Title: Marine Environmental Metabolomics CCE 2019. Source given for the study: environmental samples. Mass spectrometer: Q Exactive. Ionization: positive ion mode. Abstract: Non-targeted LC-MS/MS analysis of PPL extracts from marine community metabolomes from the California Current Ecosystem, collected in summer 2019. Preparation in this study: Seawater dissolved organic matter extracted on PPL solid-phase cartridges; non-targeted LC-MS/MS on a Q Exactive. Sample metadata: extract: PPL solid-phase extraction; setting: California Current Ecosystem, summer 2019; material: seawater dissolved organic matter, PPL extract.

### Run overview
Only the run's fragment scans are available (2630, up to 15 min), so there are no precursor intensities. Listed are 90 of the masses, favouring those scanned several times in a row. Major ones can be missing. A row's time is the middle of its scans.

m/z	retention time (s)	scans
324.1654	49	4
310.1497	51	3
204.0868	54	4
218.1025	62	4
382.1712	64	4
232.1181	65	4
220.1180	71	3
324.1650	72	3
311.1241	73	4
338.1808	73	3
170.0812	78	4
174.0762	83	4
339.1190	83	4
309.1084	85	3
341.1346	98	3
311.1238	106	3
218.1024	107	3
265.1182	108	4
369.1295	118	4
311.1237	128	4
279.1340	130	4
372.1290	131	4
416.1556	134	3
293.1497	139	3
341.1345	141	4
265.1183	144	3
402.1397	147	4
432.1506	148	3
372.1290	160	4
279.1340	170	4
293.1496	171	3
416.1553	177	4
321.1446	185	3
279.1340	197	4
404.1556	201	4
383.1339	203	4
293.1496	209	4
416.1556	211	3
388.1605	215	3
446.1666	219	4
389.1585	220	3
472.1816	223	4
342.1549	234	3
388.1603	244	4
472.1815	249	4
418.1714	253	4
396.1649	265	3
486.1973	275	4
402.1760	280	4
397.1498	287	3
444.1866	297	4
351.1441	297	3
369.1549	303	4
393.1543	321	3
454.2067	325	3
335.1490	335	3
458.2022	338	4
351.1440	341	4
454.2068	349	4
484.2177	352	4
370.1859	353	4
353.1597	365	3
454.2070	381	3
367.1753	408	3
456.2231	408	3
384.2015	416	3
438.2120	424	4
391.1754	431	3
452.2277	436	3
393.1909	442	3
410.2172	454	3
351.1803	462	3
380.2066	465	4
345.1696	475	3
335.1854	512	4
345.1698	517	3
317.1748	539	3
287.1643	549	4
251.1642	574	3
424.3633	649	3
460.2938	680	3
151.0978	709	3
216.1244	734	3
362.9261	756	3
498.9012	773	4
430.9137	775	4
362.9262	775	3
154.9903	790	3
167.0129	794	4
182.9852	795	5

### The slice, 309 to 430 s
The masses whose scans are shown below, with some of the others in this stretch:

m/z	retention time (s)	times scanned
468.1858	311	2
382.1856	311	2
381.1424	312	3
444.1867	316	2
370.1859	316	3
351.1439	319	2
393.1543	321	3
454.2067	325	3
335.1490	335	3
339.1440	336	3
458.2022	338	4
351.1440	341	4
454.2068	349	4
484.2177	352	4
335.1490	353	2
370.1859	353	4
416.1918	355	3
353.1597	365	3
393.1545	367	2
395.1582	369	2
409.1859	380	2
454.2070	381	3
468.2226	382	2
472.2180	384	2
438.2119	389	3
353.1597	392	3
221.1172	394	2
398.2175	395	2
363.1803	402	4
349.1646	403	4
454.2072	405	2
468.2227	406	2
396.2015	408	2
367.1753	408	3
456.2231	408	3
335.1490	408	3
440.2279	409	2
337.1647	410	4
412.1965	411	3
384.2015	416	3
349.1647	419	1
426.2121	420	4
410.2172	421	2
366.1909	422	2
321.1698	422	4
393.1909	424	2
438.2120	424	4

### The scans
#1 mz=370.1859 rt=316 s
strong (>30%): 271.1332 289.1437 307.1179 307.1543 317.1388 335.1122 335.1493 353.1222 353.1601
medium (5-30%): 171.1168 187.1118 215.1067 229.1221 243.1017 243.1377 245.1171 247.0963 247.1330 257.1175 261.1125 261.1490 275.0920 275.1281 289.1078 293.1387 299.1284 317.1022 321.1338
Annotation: C18H28NO7+; most likely C18H24O7 as [M+NH4]+. No structure assigned. (p = 0.99).
Assigned peaks: 171.1168 = C13H15+; 187.1118 = C13H15O+; 229.1221 = C15H17O2+; 243.1017 = C15H15O3+; 243.1377 = C16H19O2+; 245.1171 = C15H17O3+; 247.1330 = C15H19O3+; 257.1175 = C16H17O3+; 261.1125 = C15H17O4+; 261.1490 = C16H21O3+; 271.1332 = C17H19O3+; 275.0920 = C15H15O5+; 275.1281 = C16H19O4+; 289.1078 = C16H17O5+; 289.1437 = C17H21O4+; 293.1387 = C16H21O5+; 299.1284 = C18H19O4+; 307.1179 = C16H19O6+; 307.1543 = C17H23O5+; 317.1388 = C18H21O5+; 321.1338 = C17H21O6+; 335.1493 = C18H23O6+; 353.1601 = C18H25O7+

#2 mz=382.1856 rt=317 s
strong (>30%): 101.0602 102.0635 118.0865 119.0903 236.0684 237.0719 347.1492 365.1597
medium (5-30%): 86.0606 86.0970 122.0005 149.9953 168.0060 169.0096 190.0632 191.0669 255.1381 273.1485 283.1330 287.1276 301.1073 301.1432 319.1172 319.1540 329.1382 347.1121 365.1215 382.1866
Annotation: Ion formula C19H28NO7+; adduct and structure open. (p = 0.98).
Assigned peaks: 101.0602 = C5H9O2+; 168.0060 = C7H4O5+•; 236.0684 = C12H12O5+•; 255.1381 = C17H19O2+; 273.1485 = C17H21O3+; 283.1330 = C18H19O3+; 301.1073 = C17H17O5+; 319.1540 = C18H23O5+; 347.1492 = C19H23O6+; 365.1597 = C19H25O7+; 382.1866 = C19H28NO7+ precursor

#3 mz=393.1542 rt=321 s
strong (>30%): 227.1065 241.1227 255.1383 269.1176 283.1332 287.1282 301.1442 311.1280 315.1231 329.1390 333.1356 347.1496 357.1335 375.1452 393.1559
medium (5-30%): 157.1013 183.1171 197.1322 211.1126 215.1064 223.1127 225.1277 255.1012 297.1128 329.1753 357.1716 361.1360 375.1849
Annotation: Ion formula C20H25O8+; adduct and structure open. (p = 1.00).
Assigned peaks: 183.1171 = C14H15+; 197.1322 = C15H17+; 211.1126 = C15H15O+; 215.1064 = C14H15O2+; 223.1127 = C16H15O+; 225.1277 = C16H17O+; 227.1065 = C15H15O2+; 241.1227 = C16H17O2+; 255.1383 = C17H19O2+; 269.1176 = C17H17O3+; 283.1332 = C18H19O3+; 287.1282 = C17H19O4+; 297.1128 = C18H17O4+; 301.1442 = C18H21O4+; 311.1280 = C19H19O4+; 315.1231 = C18H19O5+; 329.1390 = C19H21O5+; 347.1496 = C19H23O6+; 357.1335 = C20H21O6+; 375.1452 = C20H23O7+; 393.1559 = C20H25O8+ precursor

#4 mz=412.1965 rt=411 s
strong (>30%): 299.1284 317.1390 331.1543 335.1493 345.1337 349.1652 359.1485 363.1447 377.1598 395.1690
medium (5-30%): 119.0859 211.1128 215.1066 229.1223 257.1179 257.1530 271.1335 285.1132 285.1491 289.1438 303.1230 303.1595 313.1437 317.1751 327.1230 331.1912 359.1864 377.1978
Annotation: C20H30NO8+; most likely C20H26O8 as [M+NH4]+. No structure assigned. (p = 0.97).
Assigned peaks: 119.0859 = C9H11+; 211.1128 = C15H15O+; 215.1066 = C14H15O2+; 229.1223 = C15H17O2+; 271.1335 = C17H19O3+; 285.1132 = C17H17O4+; 285.1491 = C18H21O3+; 289.1438 = C17H21O4+; 299.1284 = C18H19O4+; 303.1230 = C17H19O5+; 303.1595 = C18H23O4+; 313.1437 = C19H21O4+; 317.1390 = C18H21O5+; 317.1751 = C19H25O4+; 327.1230 = C19H19O5+; 331.1543 = C19H23O5+; 335.1493 = C18H23O6+; 345.1337 = C19H21O6+; 349.1652 = C19H25O6+; 363.1447 = C19H23O7+; 377.1598 = C20H25O7+

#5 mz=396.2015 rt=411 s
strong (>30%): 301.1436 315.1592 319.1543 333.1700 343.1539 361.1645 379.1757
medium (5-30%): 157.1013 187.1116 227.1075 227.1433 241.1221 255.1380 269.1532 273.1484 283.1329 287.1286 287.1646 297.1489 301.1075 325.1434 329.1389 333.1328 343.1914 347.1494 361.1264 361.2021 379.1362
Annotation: C20H30NO7+; most likely C20H26O7 as [M+NH4]+. No structure assigned. (p = 0.98).
Assigned peaks: 187.1116 = C13H15O+; 227.1433 = C16H19O+; 255.1380 = C17H19O2+; 283.1329 = C18H19O3+; 287.1286 = C17H19O4+; 287.1646 = C18H23O3+; 297.1489 = C19H21O3+; 301.1075 = C17H17O5+; 301.1436 = C18H21O4+; 315.1592 = C19H23O4+; 319.1543 = C18H23O5+; 329.1389 = C19H21O5+; 333.1700 = C19H25O5+; 347.1494 = C19H23O6+; 361.1645 = C20H25O6+; 379.1757 = C20H27O7+

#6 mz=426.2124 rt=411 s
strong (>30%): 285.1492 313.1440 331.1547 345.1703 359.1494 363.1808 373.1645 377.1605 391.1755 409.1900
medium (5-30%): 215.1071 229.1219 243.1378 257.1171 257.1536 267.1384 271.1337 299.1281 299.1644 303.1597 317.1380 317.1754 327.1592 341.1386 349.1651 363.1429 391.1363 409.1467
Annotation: C21H32NO8+; most likely C21H28O8 as [M+NH4]+. No structure assigned. (p = 0.96).
Assigned peaks: 215.1071 = C14H15O2+; 243.1378 = C16H19O2+; 257.1536 = C17H21O2+; 267.1384 = C18H19O2+; 285.1492 = C18H21O3+; 299.1281 = C18H19O4+; 299.1644 = C19H23O3+; 303.1597 = C18H23O4+; 313.1440 = C19H21O4+; 317.1754 = C19H25O4+; 327.1592 = C20H23O4+; 331.1547 = C19H23O5+; 341.1386 = C20H21O5+; 345.1703 = C20H25O5+; 349.1651 = C19H25O6+; 359.1494 = C20H23O6+; 363.1808 = C20H27O6+; 377.1605 = C20H25O7+; 391.1755 = C21H27O7+

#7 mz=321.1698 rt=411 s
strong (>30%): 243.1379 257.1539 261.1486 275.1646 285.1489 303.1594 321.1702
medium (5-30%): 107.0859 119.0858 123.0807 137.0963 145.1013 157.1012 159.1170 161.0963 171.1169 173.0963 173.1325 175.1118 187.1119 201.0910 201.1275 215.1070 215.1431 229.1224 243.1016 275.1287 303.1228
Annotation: Ion formula C18H25O5+; adduct and structure open. (p = 1.00).
Assigned peaks: 107.0859 = C8H11+; 119.0858 = C9H11+; 123.0807 = C8H11O+; 137.0963 = C9H13O+; 159.1170 = C12H15+; 161.0963 = C11H13O+; 171.1169 = C13H15+; 173.1325 = C13H17+; 175.1118 = C12H15O+; 187.1119 = C13H15O+; 201.0910 = C13H13O2+; 201.1275 = C14H17O+; 215.1070 = C14H15O2+; 215.1431 = C15H19O+; 229.1224 = C15H17O2+; 243.1016 = C15H15O3+; 243.1379 = C16H19O2+; 257.1539 = C17H21O2+; 261.1486 = C16H21O3+; 275.1287 = C16H19O4+; 275.1646 = C17H23O3+; 285.1489 = C18H21O3+; 303.1594 = C18H23O4+; 321.1702 = C18H25O5+ precursor

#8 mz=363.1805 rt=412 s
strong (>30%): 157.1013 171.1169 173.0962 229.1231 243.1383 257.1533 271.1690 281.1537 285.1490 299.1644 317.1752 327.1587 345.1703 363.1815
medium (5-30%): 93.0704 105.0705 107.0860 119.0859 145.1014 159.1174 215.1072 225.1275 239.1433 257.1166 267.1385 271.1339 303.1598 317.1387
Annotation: Ion formula C20H27O6+; adduct and structure open. (p = 1.00).
Assigned peaks: 93.0704 = C7H9+; 105.0705 = C8H9+; 107.0860 = C8H11+; 119.0859 = C9H11+; 159.1174 = C12H15+; 171.1169 = C13H15+; 215.1072 = C14H15O2+; 225.1275 = C16H17O+; 229.1231 = C15H17O2+; 239.1433 = C17H19O+; 243.1383 = C16H19O2+; 267.1385 = C18H19O2+; 271.1339 = C17H19O3+; 281.1537 = C19H21O2+; 285.1490 = C18H21O3+; 299.1644 = C19H23O3+; 303.1598 = C18H23O4+; 317.1387 = C18H21O5+; 317.1752 = C19H25O4+; 345.1703 = C20H25O5+; 363.1815 = C20H27O6+ precursor

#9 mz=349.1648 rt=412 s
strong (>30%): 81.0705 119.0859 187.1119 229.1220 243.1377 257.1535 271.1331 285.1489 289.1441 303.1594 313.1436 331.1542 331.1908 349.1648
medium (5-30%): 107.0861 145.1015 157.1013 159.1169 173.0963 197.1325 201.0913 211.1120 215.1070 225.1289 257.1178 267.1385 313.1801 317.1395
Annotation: Ion formula C19H25O6+; adduct and structure open. (p = 1.00).
Assigned peaks: 81.0705 = C6H9+; 107.0861 = C8H11+; 119.0859 = C9H11+; 159.1169 = C12H15+; 187.1119 = C13H15O+; 197.1325 = C15H17+; 201.0913 = C13H13O2+; 211.1120 = C15H15O+; 215.1070 = C14H15O2+; 225.1289 = C16H17O+; 243.1377 = C16H19O2+; 257.1178 = C16H17O3+; 257.1535 = C17H21O2+; 267.1385 = C18H19O2+; 271.1331 = C17H19O3+; 285.1489 = C18H21O3+; 289.1441 = C17H21O4+; 303.1594 = C18H23O4+; 313.1436 = C19H21O4+; 317.1395 = C18H21O5+; 331.1542 = C19H23O5+; 349.1648 = C19H25O6+ precursor

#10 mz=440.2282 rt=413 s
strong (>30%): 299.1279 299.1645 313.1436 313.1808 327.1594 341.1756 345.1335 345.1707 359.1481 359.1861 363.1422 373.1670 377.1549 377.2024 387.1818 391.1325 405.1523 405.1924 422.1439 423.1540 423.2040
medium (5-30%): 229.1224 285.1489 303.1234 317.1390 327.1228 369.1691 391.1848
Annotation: C22H34NO8+; most likely C22H30O8 as [M+NH4]+. No structure assigned. (p = 0.93).
Assigned peaks: 229.1224 = C15H17O2+; 299.1645 = C19H23O3+; 313.1436 = C19H21O4+; 313.1808 = C20H25O3+; 327.1228 = C19H19O5+; 327.1594 = C20H23O4+; 341.1756 = C21H25O4+; 345.1335 = C19H21O6+; 345.1707 = C20H25O5+; 359.1861 = C21H27O5+; 373.1670 = C21H25O6+; 387.1818 = C22H27O6+; 405.1924 = C22H29O7+; 423.2040 = C22H31O8+

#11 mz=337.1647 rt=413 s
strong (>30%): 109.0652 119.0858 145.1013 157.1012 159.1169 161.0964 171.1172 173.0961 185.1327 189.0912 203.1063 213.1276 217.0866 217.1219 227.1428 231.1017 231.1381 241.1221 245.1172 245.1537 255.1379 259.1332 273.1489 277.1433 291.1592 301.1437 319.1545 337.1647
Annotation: Ion formula C18H25O6+; adduct and structure open. (p = 1.00).
Assigned peaks: 109.0652 = C7H9O+; 119.0858 = C9H11+; 159.1169 = C12H15+; 161.0964 = C11H13O+; 171.1172 = C13H15+; 185.1327 = C14H17+; 189.0912 = C12H13O2+; 213.1276 = C15H17O+; 217.0866 = C13H13O3+; 227.1428 = C16H19O+; 231.1017 = C14H15O3+; 231.1381 = C15H19O2+; 241.1221 = C16H17O2+; 245.1172 = C15H17O3+; 245.1537 = C16H21O2+; 255.1379 = C17H19O2+; 259.1332 = C16H19O3+; 273.1489 = C17H21O3+; 291.1592 = C17H23O4+; 301.1437 = C18H21O4+; 319.1545 = C18H23O5+; 337.1647 = C18H25O6+ precursor

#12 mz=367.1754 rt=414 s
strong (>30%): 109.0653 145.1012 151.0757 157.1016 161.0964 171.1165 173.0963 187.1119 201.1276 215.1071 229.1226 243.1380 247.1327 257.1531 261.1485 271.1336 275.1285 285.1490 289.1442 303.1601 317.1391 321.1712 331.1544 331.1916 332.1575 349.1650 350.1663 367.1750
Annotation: C19H27O7+; most likely C19H26O7 as [M+H]+. No structure assigned. (p = 0.90).
Assigned peaks: 109.0653 = C7H9O+; 151.0757 = C9H11O2+; 161.0964 = C11H13O+; 171.1165 = C13H15+; 187.1119 = C13H15O+; 201.1276 = C14H17O+; 215.1071 = C14H15O2+; 229.1226 = C15H17O2+; 243.1380 = C16H19O2+; 261.1485 = C16H21O3+; 271.1336 = C17H19O3+; 275.1285 = C16H19O4+; 285.1490 = C18H21O3+; 289.1442 = C17H21O4+; 303.1601 = C18H23O4+; 317.1391 = C18H21O5+; 321.1712 = C18H25O5+; 331.1544 = C19H23O5+; 349.1650 = C19H25O6+; 367.1750 = C19H27O7+ precursor

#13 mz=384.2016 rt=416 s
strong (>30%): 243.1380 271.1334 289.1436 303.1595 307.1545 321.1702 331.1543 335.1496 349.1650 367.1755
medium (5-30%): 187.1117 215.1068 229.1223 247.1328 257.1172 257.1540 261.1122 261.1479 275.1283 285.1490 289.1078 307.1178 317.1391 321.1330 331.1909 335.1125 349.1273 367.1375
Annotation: C19H30NO7+; most likely C19H26O7 as [M+NH4]+. No structure assigned. (p = 0.98).
Assigned peaks: 187.1117 = C13H15O+; 243.1380 = C16H19O2+; 247.1328 = C15H19O3+; 257.1172 = C16H17O3+; 257.1540 = C17H21O2+; 271.1334 = C17H19O3+; 275.1283 = C16H19O4+; 285.1490 = C18H21O3+; 289.1078 = C16H17O5+; 289.1436 = C17H21O4+; 303.1595 = C18H23O4+; 307.1178 = C16H19O6+; 307.1545 = C17H23O5+; 317.1391 = C18H21O5+; 321.1702 = C18H25O5+; 331.1543 = C19H23O5+; 335.1496 = C18H23O6+; 349.1650 = C19H25O6+; 367.1755 = C19H27O7+

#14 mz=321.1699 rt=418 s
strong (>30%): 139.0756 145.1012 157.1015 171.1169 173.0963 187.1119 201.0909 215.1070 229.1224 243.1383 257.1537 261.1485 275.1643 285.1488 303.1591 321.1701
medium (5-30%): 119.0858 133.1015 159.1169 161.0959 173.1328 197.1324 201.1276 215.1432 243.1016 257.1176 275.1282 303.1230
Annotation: Ion formula C18H25O5+; adduct and structure open. (p = 1.00).
Assigned peaks: 119.0858 = C9H11+; 133.1015 = C10H13+; 139.0756 = C8H11O2+; 159.1169 = C12H15+; 161.0959 = C11H13O+; 171.1169 = C13H15+; 173.1328 = C13H17+; 187.1119 = C13H15O+; 197.1324 = C15H17+; 201.0909 = C13H13O2+; 201.1276 = C14H17O+; 215.1070 = C14H15O2+; 215.1432 = C15H19O+; 229.1224 = C15H17O2+; 243.1016 = C15H15O3+; 243.1383 = C16H19O2+; 257.1176 = C16H17O3+; 257.1537 = C17H21O2+; 261.1485 = C16H21O3+; 275.1282 = C16H19O4+; 275.1643 = C17H23O3+; 285.1488 = C18H21O3+; 303.1591 = C18H23O4+; 321.1701 = C18H25O5+ precursor

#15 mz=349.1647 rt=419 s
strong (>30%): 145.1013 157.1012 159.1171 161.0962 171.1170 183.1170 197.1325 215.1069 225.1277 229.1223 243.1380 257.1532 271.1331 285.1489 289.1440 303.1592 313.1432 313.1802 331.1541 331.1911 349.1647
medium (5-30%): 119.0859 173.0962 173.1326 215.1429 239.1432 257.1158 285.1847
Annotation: Ion formula C19H25O6+; adduct and structure open. (p = 1.00).
Assigned peaks: 119.0859 = C9H11+; 159.1171 = C12H15+; 161.0962 = C11H13O+; 171.1170 = C13H15+; 173.1326 = C13H17+; 183.1170 = C14H15+; 197.1325 = C15H17+; 215.1069 = C14H15O2+; 215.1429 = C15H19O+; 225.1277 = C16H17O+; 229.1223 = C15H17O2+; 239.1432 = C17H19O+; 243.1380 = C16H19O2+; 271.1331 = C17H19O3+; 285.1489 = C18H21O3+; 289.1440 = C17H21O4+; 303.1592 = C18H23O4+; 331.1541 = C19H23O5+; 349.1647 = C19H25O6+ precursor

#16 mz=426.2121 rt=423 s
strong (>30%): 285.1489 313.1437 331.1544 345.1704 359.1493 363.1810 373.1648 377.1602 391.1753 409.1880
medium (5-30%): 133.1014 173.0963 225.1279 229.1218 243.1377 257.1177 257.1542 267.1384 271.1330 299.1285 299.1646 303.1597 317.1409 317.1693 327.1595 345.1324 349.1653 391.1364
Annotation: C21H32NO8+; most likely C21H28O8 as [M+NH4]+. No structure assigned. (p = 0.97).
Assigned peaks: 133.1014 = C10H13+; 225.1279 = C16H17O+; 257.1542 = C17H21O2+; 267.1384 = C18H19O2+; 285.1489 = C18H21O3+; 299.1285 = C18H19O4+; 299.1646 = C19H23O3+; 303.1597 = C18H23O4+; 313.1437 = C19H21O4+; 327.1595 = C20H23O4+; 331.1544 = C19H23O5+; 345.1704 = C20H25O5+; 349.1653 = C19H25O6+; 359.1493 = C20H23O6+; 363.1810 = C20H27O6+; 373.1648 = C21H25O6+; 377.1602 = C20H25O7+; 391.1753 = C21H27O7+; 409.1880 = C21H29O8+

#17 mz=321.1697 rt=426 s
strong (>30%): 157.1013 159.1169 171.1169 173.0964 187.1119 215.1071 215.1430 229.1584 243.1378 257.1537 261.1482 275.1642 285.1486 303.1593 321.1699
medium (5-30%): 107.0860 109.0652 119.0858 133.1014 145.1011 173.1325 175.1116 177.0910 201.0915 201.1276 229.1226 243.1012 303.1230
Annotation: Ion formula C18H25O5+; adduct and structure open. (p = 1.00).
Assigned peaks: 107.0860 = C8H11+; 109.0652 = C7H9O+; 119.0858 = C9H11+; 133.1014 = C10H13+; 159.1169 = C12H15+; 171.1169 = C13H15+; 173.1325 = C13H17+; 175.1116 = C12H15O+; 177.0910 = C11H13O2+; 187.1119 = C13H15O+; 201.0915 = C13H13O2+; 201.1276 = C14H17O+; 215.1071 = C14H15O2+; 215.1430 = C15H19O+; 229.1226 = C15H17O2+; 243.1378 = C16H19O2+; 257.1537 = C17H21O2+; 275.1642 = C17H23O3+; 285.1486 = C18H21O3+; 303.1593 = C18H23O4+; 321.1699 = C18H25O5+ precursor

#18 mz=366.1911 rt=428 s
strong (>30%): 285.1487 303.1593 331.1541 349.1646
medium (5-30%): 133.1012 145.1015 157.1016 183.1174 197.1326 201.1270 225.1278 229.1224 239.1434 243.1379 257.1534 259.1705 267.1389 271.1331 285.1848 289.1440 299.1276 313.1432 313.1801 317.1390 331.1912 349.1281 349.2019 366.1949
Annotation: C19H28NO6+; most likely C19H24O6 as [M+NH4]+. No structure assigned. (p = 0.97).
Assigned peaks: 133.1012 = C10H13+; 183.1174 = C14H15+; 197.1326 = C15H17+; 225.1278 = C16H17O+; 229.1224 = C15H17O2+; 239.1434 = C17H19O+; 243.1379 = C16H19O2+; 257.1534 = C17H21O2+; 259.1705 = C17H23O2+; 267.1389 = C18H19O2+; 271.1331 = C17H19O3+; 285.1487 = C18H21O3+; 289.1440 = C17H21O4+; 303.1593 = C18H23O4+; 317.1390 = C18H21O5+; 331.1541 = C19H23O5+; 349.1646 = C19H25O6+; 366.1949 = C19H28NO6+ precursor

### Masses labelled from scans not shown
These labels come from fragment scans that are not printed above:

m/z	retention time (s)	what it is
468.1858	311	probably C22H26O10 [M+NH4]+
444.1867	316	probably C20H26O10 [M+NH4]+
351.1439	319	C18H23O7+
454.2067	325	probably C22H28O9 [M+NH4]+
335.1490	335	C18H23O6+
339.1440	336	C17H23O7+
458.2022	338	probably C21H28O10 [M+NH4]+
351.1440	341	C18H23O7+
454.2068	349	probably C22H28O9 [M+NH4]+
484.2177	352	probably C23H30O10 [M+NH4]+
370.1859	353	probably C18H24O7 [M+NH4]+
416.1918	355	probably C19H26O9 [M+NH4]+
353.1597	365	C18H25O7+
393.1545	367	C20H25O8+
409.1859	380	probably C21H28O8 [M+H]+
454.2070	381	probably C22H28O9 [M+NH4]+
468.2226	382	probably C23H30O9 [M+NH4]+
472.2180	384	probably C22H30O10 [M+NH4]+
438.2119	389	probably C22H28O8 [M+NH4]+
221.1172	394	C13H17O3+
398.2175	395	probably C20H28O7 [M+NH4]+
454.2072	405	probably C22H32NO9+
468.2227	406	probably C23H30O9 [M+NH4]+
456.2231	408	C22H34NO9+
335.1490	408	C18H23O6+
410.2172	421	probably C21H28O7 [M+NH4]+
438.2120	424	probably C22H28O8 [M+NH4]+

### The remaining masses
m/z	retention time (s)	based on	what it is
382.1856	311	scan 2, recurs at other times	C19H28NO7+ (perhaps background, or a peak's tail)
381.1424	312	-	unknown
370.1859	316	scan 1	probably C18H24O7 [M+NH4]+
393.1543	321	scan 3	C20H25O8+
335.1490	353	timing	probably [M+H-H2O]+ of the molecule that gives 370.1859 (C18H24O7)
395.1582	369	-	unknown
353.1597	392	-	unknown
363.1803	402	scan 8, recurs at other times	C20H27O6+ (perhaps background, or a peak's tail)
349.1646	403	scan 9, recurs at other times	C19H25O6+ (perhaps background, or a peak's tail)
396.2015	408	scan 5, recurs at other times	probably C20H26O7 [M+NH4]+ (perhaps background, or a peak's tail)
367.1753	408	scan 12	probably C19H26O7 [M+H]+
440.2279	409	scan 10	probably C22H30O8 [M+NH4]+
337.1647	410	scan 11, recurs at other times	C18H25O6+ (perhaps background, or a peak's tail)
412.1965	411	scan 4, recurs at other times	probably C20H26O8 [M+NH4]+ (perhaps background, or a peak's tail)
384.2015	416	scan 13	probably C19H26O7 [M+NH4]+
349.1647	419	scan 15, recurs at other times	C19H25O6+ (perhaps background, or a peak's tail)
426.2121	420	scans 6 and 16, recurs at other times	probably C21H28O8 [M+NH4]+ (perhaps background, or a peak's tail)
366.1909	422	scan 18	probably C19H24O6 [M+NH4]+
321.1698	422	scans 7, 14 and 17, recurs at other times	C18H25O5+ (perhaps background, or a peak's tail)
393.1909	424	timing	probably [M+H]+ of the molecule that gives 410.2172 (C21H28O7)

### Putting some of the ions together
- At 353 s, 2 masses probably come from one molecule, C18H24O7: 370.1859 [M+NH4]+ and 335.1490 [M+H-H2O]+.
- At 421 s, 2 masses probably come from one molecule, C21H28O7: 410.2172 [M+NH4]+ and 393.1909 [M+H]+.